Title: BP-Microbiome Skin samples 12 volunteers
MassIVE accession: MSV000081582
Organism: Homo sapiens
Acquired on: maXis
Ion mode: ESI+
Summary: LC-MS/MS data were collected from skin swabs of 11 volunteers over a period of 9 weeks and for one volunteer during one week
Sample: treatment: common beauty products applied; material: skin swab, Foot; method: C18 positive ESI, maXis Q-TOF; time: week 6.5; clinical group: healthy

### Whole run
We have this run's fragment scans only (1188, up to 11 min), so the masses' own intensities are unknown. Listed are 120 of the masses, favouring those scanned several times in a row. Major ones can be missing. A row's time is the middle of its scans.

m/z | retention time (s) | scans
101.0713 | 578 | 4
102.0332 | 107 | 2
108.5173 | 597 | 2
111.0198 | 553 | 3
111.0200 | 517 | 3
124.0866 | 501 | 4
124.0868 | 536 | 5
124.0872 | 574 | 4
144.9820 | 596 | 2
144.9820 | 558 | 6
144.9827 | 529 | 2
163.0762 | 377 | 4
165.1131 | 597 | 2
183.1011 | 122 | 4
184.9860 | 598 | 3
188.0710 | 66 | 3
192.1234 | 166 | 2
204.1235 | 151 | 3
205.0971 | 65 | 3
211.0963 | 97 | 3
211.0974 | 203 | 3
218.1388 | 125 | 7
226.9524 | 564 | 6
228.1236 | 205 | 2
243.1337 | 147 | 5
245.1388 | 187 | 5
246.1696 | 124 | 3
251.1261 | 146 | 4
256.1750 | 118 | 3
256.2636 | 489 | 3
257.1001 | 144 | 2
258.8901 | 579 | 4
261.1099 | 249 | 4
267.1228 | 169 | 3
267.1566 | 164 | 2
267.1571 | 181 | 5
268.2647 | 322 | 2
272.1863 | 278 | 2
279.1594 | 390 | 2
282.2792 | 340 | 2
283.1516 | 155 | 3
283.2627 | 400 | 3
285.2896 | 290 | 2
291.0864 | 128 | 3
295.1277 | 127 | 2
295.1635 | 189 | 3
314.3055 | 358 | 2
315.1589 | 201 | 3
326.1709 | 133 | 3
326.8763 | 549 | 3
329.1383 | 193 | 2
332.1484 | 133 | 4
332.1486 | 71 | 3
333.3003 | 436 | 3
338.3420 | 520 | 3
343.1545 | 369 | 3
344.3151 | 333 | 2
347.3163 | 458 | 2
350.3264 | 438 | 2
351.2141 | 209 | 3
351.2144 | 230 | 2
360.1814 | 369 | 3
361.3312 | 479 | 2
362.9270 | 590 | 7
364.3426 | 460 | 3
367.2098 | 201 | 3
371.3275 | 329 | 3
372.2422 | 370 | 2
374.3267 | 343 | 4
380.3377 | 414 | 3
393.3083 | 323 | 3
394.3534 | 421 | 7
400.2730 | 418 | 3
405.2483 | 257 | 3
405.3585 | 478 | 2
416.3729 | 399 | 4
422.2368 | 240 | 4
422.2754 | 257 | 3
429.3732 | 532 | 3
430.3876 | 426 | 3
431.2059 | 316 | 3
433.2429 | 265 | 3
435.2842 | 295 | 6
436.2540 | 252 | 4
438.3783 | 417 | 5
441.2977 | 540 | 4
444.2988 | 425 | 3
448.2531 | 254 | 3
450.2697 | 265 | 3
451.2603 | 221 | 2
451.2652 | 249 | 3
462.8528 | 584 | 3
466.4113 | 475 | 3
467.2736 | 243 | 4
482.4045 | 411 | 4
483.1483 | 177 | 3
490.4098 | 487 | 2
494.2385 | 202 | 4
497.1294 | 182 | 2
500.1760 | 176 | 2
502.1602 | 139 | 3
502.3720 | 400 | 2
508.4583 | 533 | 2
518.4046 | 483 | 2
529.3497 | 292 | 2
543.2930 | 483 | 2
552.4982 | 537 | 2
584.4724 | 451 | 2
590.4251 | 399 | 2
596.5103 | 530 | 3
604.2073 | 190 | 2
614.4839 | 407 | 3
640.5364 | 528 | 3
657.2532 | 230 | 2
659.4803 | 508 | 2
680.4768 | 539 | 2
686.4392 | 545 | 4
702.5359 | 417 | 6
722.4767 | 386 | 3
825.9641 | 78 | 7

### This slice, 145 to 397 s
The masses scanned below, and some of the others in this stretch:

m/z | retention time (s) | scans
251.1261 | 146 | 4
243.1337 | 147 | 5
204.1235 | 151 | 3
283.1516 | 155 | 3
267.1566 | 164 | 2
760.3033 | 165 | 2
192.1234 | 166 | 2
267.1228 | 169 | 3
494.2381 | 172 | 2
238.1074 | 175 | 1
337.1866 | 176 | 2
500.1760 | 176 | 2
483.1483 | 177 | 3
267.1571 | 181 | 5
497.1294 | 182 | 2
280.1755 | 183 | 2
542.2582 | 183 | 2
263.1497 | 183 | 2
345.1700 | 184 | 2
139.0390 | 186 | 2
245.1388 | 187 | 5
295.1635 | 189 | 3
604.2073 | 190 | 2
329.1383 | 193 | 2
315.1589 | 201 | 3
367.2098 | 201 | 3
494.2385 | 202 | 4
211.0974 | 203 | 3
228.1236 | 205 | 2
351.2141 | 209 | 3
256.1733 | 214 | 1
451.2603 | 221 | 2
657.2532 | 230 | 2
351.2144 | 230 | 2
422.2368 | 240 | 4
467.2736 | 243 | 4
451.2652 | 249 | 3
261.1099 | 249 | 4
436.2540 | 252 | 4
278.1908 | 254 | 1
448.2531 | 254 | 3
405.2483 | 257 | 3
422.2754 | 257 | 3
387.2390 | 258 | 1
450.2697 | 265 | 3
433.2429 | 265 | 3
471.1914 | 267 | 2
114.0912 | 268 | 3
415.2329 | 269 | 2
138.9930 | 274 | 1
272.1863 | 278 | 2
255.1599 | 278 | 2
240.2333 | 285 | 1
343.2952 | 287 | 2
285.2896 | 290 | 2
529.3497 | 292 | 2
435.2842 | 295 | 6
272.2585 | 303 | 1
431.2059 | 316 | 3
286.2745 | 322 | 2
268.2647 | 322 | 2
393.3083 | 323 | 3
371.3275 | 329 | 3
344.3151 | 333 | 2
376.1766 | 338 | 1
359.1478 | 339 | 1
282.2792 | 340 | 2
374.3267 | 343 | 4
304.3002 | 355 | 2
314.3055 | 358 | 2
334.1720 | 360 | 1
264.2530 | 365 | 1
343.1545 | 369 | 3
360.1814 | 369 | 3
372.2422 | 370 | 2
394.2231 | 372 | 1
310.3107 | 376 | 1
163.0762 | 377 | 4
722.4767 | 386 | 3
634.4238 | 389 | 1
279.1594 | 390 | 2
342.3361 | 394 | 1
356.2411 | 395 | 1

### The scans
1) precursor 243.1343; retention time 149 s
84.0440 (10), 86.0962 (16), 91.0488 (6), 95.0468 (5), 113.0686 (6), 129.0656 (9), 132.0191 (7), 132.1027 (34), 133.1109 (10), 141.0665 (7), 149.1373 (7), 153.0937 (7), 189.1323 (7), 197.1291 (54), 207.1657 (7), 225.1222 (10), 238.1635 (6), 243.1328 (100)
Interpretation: C11H19N2O4+; most likely C11H18N2O4 as [M+H]+. No structure assigned. (p = 0.83). Class: Carboxylic acids and derivatives.
Structure candidates for C11H18N2O4 [M+H]+, most likely first: Pyroglutamylleucine, CC(C)CC(NC(=O)C1CCC(=O)N1)C(=O)O, p=38% | PyroglutamylIsoleucine, CCC(C)C(NC(=O)C1CCC(=O)N1)C(=O)O, p=20% | 2-[(5-oxopyrrolidine-2-carbonyl)amino]hexanoic acid, CCCCC(NC(=O)C1CCC(=O)N1)C(=O)O, p=4% | something else, p=38%
Annotated peaks: 84.0440: C4H6NO+ | 86.0962: C5H12N+ | 91.0488: C2H7N2O2+ | 129.0656: C5H9N2O2+ | 132.1027: C6H14NO2+ | 141.0665: C6H9N2O2+ | 197.1291: C10H17N2O2+ | 225.1222: C11H17N2O3+ | 243.1328: C11H19N2O4+ precursor

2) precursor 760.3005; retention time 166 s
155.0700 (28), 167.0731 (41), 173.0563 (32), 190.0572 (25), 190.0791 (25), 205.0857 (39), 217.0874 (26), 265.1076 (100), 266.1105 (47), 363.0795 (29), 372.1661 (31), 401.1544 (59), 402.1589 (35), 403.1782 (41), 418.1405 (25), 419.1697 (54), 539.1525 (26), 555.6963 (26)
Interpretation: Composition C34H50NO18+; not identified further. (p = 1.00).
Annotated peaks: 155.0700: C8H11O3+ | 205.0857: C12H13O3+ | 217.0874: C13H13O3+ | 265.1076: C14H17O5+ | 372.1661: C17H26NO8+ | 401.1544: C29H21O2+ | 402.1589: C14H28NO12+ | 419.1697: C22H27O8+

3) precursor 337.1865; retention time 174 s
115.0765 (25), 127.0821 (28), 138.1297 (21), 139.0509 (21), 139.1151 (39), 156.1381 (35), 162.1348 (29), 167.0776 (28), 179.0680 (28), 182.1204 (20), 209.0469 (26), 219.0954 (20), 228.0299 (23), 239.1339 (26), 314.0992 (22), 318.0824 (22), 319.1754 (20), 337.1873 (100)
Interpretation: Losses from the precursor: H2O to 319.1754. Small ions: 115.0765 C6H11O2+.

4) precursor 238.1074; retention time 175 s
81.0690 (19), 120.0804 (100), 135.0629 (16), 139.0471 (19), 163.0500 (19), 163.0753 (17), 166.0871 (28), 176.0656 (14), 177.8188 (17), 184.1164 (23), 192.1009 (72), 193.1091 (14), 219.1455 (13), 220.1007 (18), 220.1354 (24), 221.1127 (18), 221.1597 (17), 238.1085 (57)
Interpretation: C12H16NO4+; most likely C12H15NO4 as [M+H]+. No structure assigned. (p = 0.99).
Structure candidates for C12H15NO4 [M+H]+, most likely first: N-lactoyl-phenylalanine, CC(O)C(=O)NC(Cc1ccccc1)C(=O)O, p=43% | 2-[(2-methoxyacetyl)amino]-3-phenylpropanoic acid, COCC(=O)NC(Cc1ccccc1)C(=O)O, p=6% | 3-hydroxypropionyl phenylalanine, O=C(CCO)NC(Cc1ccccc1)C(=O)O, p=4% | 2-(ethoxycarbonylamino)-3-phenylpropanoic acid, CCOC(=O)NC(Cc1ccccc1)C(=O)O, p=3% | something else, p=44%
Annotated peaks: 81.0690: C6H9+ | 120.0804: C8H10N+ | 163.0753: C10H11O2+ | 166.0871: C9H12NO2+ | 192.1009: C11H14NO2+ | 238.1085: C12H16NO4+ precursor

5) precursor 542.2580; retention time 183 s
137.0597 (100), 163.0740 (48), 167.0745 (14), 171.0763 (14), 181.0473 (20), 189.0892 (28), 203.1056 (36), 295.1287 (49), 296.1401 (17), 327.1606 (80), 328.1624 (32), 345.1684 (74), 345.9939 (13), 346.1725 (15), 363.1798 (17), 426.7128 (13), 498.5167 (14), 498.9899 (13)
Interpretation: Composition C26H40NO11+; not identified further. (p = 0.99). Class: Lignan glycosides.
Annotated peaks: 137.0597: C8H9O2+ | 163.0740: C10H11O2+ | 189.0892: C12H13O2+ | 203.1056: C13H15O2+ | 345.1684: C20H25O5+ | 363.1798: C20H27O6+

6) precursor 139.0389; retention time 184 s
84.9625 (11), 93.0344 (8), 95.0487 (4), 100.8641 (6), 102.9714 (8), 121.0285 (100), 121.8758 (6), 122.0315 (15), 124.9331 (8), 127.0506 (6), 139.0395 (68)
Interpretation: [M+H]+ of C7H6O3; best candidate, uncertain: Salicylic acid, O=C(O)c1ccccc1O. This scan alone may not settle the call. (p = 0.64).
Structure candidates for C7H6O3 [M+H]+, most likely first: Salicylic acid, O=C(O)c1ccccc1O, p=64% | 4-oxocyclohexa-2,5-diene-1-carboxylic acid, O=C1C=CC(C(=O)O)C=C1, p=6% | something else, p=30%
Annotated peaks: 93.0344: C6H5O+ | 121.0285: C7H5O2+ | 139.0395: C7H7O3+ precursor

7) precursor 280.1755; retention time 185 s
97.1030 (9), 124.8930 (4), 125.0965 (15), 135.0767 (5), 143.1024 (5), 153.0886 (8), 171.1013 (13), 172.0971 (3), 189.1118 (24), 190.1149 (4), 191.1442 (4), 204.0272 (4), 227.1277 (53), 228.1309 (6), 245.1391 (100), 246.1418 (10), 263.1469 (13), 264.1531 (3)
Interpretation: C12H26NO6+; most likely C12H22O6 as [M+NH4]+. No structure assigned. (p = 0.95).
Annotated peaks: 125.0965: C8H13O+ | 171.1013: C9H15O3+ | 189.1118: C9H17O4+ | 227.1277: C12H19O4+ | 245.1391: C12H21O5+ | 263.1469: C12H23O6+

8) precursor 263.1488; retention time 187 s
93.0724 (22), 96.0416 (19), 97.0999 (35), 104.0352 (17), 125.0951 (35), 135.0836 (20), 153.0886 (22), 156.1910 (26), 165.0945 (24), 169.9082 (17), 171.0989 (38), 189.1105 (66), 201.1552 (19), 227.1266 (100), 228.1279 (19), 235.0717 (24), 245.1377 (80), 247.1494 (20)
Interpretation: Appears at about the same time as scan 7, and the two masses fit one molecule, C12H22O6, as [M+NH4]+ there and [M+H]+ here. Probably MG 9:1;O2, C12H22O6, as [M+H]+. Much of the strong signal is not assigned to this ion.

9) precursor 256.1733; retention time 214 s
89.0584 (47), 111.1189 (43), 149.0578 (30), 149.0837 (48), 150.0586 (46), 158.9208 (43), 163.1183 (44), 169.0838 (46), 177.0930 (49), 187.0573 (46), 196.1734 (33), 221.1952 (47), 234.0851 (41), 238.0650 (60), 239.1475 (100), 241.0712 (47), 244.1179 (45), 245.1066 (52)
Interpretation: Losses from the precursor: NH3 to 239.1475.

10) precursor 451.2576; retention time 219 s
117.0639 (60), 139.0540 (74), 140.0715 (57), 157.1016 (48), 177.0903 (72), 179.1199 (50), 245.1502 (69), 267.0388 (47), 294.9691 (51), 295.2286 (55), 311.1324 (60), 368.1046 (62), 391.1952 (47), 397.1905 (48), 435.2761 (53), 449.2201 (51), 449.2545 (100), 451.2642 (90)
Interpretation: Small ions: 157.1016 C12H13+, 140.0715 C7H10NO2+.

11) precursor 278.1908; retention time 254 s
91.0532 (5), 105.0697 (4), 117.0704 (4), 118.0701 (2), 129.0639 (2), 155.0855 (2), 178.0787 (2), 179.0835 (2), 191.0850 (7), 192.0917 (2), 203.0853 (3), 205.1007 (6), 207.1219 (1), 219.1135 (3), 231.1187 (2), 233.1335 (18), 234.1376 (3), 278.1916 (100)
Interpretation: Composition C20H24N+; not identified further. (p = 1.00). Class: Dibenzocycloheptenes.
Annotated peaks: 91.0532: C7H7+ | 105.0697: C8H9+ | 117.0704: C9H9+ | 155.0855: C12H11+ | 191.0850: C15H11+ | 205.1007: C16H13+ | 233.1335: C18H17+ | 278.1916: C20H24N+ precursor

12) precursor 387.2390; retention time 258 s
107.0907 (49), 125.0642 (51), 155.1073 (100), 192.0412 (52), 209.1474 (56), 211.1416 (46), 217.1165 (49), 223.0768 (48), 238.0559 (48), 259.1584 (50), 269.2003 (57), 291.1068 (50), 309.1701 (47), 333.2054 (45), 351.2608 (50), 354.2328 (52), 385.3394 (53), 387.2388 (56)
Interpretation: Composition C20H35O7+; not identified further. Another ion of the same compound would help confirm this. Much of the strong signal is not assigned to this ion.

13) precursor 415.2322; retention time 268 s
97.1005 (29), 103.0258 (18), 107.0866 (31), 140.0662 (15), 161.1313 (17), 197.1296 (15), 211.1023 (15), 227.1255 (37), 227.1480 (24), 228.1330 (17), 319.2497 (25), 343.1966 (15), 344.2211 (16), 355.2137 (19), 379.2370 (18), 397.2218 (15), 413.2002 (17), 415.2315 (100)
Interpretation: Best ion formula, uncertain: C21H35O8+. Another ion of the same compound would help confirm this.

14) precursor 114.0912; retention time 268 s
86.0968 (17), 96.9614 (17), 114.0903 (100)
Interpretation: Composition C6H12NO+; not identified further. This scan alone may not settle the call. (p = 0.93).
Structure candidates, most likely first: N-Formylpiperidine, O=CN1CCCCC1 as [M+H]+, p=35% | 1-methylpyrrolidin-1-ium-1-carbaldehyde, C[N+]1(C=O)CCCC1 as [M]+, p=20% | 3-(2-methylpropyl)aziridin-2-one, CC(C)CC1NC1=O as [M+H]+, p=5% | something else, p=40%
Annotated peaks: 86.0968: C5H12N+ | 114.0903: C6H12NO+ precursor

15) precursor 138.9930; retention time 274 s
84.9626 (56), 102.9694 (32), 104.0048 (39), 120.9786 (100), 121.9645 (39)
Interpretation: Reads as calcium adduct ion (CaCH7O5+). (p = 0.86)

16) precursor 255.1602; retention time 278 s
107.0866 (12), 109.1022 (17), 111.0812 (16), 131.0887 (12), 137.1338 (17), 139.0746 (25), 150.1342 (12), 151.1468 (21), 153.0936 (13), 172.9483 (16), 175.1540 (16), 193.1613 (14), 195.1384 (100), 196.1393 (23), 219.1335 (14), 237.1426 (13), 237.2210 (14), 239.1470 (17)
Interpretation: Best ion formula, uncertain: C14H23O4+. This scan alone may not settle the call.

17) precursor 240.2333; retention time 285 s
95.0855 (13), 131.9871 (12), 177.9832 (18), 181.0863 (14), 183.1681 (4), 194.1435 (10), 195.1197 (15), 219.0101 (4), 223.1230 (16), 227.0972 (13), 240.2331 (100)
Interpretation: Composition C15H30NO+; not identified further. May be an in-source fragment.

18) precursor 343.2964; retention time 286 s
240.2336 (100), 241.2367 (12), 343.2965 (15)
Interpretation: Composition C19H39N2O3+; not identified further. (p = 1.00). Class: Carboxylic acids and derivatives.
Annotated peaks: 240.2336: C15H30NO+ | 343.2965: C19H39N2O3+ precursor

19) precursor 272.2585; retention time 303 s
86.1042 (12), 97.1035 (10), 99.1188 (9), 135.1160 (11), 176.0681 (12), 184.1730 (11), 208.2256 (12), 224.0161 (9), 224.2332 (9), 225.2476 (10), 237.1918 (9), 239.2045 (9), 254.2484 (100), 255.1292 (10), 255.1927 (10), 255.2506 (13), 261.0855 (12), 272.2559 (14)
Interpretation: Composition C16H34NO2+; not identified further. (p = 0.95).
Annotated peaks: 135.1160: C10H15+ | 254.2484: C16H32NO+ | 272.2559: C16H34NO2+ precursor

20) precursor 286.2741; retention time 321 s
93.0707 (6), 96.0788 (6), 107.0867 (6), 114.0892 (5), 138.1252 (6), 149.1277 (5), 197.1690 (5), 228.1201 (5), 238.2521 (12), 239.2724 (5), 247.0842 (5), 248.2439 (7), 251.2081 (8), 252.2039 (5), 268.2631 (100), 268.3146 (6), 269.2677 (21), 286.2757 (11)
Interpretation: C17H36NO2+; most likely C17H35NO2 as [M+H]+. No structure assigned. (p = 0.90).
Annotated peaks: 93.0707: C7H9+ | 107.0867: C8H11+ | 238.2521: C16H32N+ | 268.2631: C17H34NO+ | 286.2757: C17H36NO2+ precursor

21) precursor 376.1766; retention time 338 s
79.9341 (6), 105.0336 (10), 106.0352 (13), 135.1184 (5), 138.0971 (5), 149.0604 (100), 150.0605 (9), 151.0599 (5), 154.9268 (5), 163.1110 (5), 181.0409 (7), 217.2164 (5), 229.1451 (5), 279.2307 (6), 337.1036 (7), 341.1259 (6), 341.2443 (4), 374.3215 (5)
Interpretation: Tentatively Triethylene glycol dibenzoate, O=C(OCCOCCOCCOC(=O)c1ccccc1)c1ccccc1 or a related isomer (C20H22O6, [M+NH4]+). (p = 0.57).
Structure candidates for C20H22O6 [M+NH4]+, most likely first: Triethylene glycol dibenzoate, O=C(OCCOCCOCCOC(=O)c1ccccc1)c1ccccc1, p=43% | something else, p=57%
Annotated peaks: 105.0336: C7H5O+ | 149.0604: C9H9O2+ | 151.0599: C5H11O5+ | 163.1110: C11H15O+

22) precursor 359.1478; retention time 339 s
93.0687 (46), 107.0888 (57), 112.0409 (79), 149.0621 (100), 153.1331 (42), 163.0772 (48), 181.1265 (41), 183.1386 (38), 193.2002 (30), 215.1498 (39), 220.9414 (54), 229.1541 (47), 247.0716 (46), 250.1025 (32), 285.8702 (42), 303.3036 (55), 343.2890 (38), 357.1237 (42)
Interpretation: Comes out with scan 21, and the two masses fit one molecule, C20H22O6, as [M+NH4]+ there and [M+H]+ here. So this ion is probably C20H23O6+.

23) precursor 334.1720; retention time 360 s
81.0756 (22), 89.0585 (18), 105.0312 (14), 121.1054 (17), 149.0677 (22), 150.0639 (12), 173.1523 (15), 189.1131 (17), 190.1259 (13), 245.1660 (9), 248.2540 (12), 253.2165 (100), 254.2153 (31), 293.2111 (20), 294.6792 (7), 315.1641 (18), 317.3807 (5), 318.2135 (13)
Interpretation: Losses from the precursor: SO3 to 254.2153. Small ions: 89.0585 C4H9O2+.

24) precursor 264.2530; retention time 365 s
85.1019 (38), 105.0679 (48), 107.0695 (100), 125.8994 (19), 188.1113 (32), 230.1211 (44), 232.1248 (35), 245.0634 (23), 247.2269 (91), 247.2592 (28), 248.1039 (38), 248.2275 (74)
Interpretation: Losses from the precursor: NH3 to 247.2269. Small ions: 107.0695 C4H11O3+.

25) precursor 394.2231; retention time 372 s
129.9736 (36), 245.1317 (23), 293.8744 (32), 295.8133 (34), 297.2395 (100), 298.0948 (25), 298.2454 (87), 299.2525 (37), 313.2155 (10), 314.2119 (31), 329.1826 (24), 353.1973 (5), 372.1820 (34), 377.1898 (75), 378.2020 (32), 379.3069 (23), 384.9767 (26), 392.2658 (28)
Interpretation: Composition C16H37NNaO6S+; not identified further. Another ion of the same compound would help confirm this.

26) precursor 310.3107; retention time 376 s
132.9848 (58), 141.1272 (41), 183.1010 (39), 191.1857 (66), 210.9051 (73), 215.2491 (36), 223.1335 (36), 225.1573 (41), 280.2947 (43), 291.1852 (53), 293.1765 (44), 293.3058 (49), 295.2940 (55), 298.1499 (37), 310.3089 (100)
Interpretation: Best ion formula, uncertain: C20H40NO+. Another ion of the same compound would help confirm this. Much of the strong signal is not assigned to this ion.

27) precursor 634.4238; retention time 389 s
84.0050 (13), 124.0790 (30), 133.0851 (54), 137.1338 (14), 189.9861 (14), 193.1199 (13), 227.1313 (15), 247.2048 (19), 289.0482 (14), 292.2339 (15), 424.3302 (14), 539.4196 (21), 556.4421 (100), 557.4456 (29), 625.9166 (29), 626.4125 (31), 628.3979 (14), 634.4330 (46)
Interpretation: Small ions: 137.1338 C10H17+.

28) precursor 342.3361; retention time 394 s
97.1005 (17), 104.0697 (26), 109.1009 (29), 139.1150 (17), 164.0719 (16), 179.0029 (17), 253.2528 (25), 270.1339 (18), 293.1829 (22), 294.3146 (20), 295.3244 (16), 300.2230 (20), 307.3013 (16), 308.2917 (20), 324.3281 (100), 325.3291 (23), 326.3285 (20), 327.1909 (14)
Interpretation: Composition C21H44NO2+; not identified further. (p = 0.97).
Annotated peaks: 97.1005: C7H13+ | 104.0697: C4H10NO2+ | 109.1009: C8H13+ | 253.2528: C17H33O+ | 294.3146: C20H40N+ | 307.3013: C21H39O+ | 308.2917: C20H38NO+ | 324.3281: C21H42NO+

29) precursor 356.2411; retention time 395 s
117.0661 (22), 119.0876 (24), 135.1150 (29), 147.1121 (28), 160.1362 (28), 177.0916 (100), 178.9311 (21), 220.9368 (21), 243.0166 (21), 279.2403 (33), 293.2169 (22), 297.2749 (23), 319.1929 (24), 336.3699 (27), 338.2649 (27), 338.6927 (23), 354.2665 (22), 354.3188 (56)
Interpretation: Best ion formula, uncertain: C19H34NO5+. This scan alone may not settle the call. Much of the strong signal is not assigned to this ion.

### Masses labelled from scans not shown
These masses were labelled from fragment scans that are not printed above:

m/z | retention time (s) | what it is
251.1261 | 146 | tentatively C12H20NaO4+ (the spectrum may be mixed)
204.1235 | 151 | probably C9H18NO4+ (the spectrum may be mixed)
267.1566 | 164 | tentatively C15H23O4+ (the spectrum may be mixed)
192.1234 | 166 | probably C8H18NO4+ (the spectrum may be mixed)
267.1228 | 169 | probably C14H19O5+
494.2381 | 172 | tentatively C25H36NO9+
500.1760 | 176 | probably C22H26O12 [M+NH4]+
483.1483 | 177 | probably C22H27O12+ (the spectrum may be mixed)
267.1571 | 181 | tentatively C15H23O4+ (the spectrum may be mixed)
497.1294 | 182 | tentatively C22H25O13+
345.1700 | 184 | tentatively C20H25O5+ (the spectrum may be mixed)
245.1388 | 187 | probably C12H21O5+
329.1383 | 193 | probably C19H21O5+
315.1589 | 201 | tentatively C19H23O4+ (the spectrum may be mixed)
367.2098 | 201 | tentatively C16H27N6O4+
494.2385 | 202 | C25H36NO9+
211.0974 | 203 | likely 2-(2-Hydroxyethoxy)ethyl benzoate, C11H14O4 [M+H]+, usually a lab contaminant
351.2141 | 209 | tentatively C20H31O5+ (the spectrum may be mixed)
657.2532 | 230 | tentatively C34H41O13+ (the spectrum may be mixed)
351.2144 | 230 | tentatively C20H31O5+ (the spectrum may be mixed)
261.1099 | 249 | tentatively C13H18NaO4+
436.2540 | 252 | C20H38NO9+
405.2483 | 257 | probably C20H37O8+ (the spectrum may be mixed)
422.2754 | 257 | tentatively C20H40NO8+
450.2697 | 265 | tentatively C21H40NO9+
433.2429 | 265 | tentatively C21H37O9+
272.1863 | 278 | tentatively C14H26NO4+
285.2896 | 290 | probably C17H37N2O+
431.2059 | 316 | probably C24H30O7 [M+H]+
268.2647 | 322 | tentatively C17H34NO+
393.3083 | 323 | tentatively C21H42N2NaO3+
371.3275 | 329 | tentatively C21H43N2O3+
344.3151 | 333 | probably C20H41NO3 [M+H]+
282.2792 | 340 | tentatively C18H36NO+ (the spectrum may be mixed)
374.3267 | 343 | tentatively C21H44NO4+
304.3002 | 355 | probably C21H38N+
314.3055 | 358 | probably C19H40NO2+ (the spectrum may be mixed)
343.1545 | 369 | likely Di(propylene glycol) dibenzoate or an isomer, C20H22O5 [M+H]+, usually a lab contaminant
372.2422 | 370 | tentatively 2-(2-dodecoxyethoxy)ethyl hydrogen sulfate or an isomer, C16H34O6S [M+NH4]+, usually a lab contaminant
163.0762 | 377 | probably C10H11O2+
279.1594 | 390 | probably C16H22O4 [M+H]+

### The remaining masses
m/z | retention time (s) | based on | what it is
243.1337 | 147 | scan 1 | probably C11H18N2O4 [M+H]+
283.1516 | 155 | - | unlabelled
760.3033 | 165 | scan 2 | C34H50NO18+
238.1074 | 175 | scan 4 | probably C12H15NO4 [M+H]+
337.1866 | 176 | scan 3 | unlabelled
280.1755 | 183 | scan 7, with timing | probably [M+NH4]+ of the molecule that gives 263.1497 (likely MG 9:1;O2)
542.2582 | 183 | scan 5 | C26H40NO11+
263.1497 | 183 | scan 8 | likely MG 9:1;O2, C12H22O6 [M+H]+ (the spectrum may be mixed)
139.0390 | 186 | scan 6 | tentatively Salicylic acid, C7H6O3 [M+H]+
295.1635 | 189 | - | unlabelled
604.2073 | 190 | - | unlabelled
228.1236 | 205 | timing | probably [M+NH4]+ of the molecule that gives 211.0974 (likely 2-(2-Hydroxyethoxy)ethyl benzoate), usually a lab contaminant
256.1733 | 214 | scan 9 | unlabelled
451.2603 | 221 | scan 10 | unlabelled
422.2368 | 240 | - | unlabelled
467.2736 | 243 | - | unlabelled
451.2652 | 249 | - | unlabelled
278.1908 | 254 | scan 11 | C20H24N+
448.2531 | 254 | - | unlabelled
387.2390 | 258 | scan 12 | probably C20H35O7+ (the spectrum may be mixed)
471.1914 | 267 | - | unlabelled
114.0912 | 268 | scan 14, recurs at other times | probably C6H12NO+ (perhaps background, or a peak's tail)
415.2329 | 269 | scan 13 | tentatively C21H35O8+
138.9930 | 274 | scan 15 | probably a calcium adduct ion
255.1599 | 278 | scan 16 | tentatively C14H23O4+
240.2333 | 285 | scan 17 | probably C15H30NO+
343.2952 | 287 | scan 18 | C19H39N2O3+
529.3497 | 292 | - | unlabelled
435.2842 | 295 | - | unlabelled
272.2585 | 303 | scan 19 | C16H34NO2+
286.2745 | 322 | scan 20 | probably C17H35NO2 [M+H]+
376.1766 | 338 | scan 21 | tentatively Triethylene glycol dibenzoate or an isomer, C20H22O6 [M+NH4]+, usually a lab contaminant
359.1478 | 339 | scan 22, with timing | probably [M+H]+ of the molecule that gives 376.1766 (tentatively Triethylene glycol dibenzoate or an isomer), usually a lab contaminant
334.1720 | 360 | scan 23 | unlabelled
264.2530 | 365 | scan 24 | unlabelled
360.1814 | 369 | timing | probably [M+NH4]+ of the molecule that gives 343.1545 (likely Di(propylene glycol) dibenzoate or an isomer), usually a lab contaminant
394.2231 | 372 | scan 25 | probably C16H37NNaO6S+
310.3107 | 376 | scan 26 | tentatively C20H40NO+ (the spectrum may be mixed)
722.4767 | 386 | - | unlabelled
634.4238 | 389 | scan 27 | unlabelled
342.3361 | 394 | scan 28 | C21H44NO2+
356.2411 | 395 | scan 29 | tentatively C19H34NO5+ (the spectrum may be mixed)

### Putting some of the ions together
- At 183 s, 2 masses probably come from one molecule, likely MG 9:1;O2 (C12H22O6): 263.1497 [M+H]+ and 280.1755 [M+NH4]+.
- At 203 s, 2 masses probably come from one molecule, likely 2-(2-Hydroxyethoxy)ethyl benzoate (C11H14O4), usually a lab contaminant: 211.0974 [M+H]+ and 228.1236 [M+NH4]+.
- At 338 s, 2 masses probably come from one molecule, tentatively Triethylene glycol dibenzoate or an isomer (C20H22O6), usually a lab contaminant: 376.1766 [M+NH4]+ and 359.1478 [M+H]+.
- At 369 s, 2 masses probably come from one molecule, likely Di(propylene glycol) dibenzoate or an isomer (C20H22O5), usually a lab contaminant: 343.1545 [M+H]+ and 360.1814 [M+NH4]+.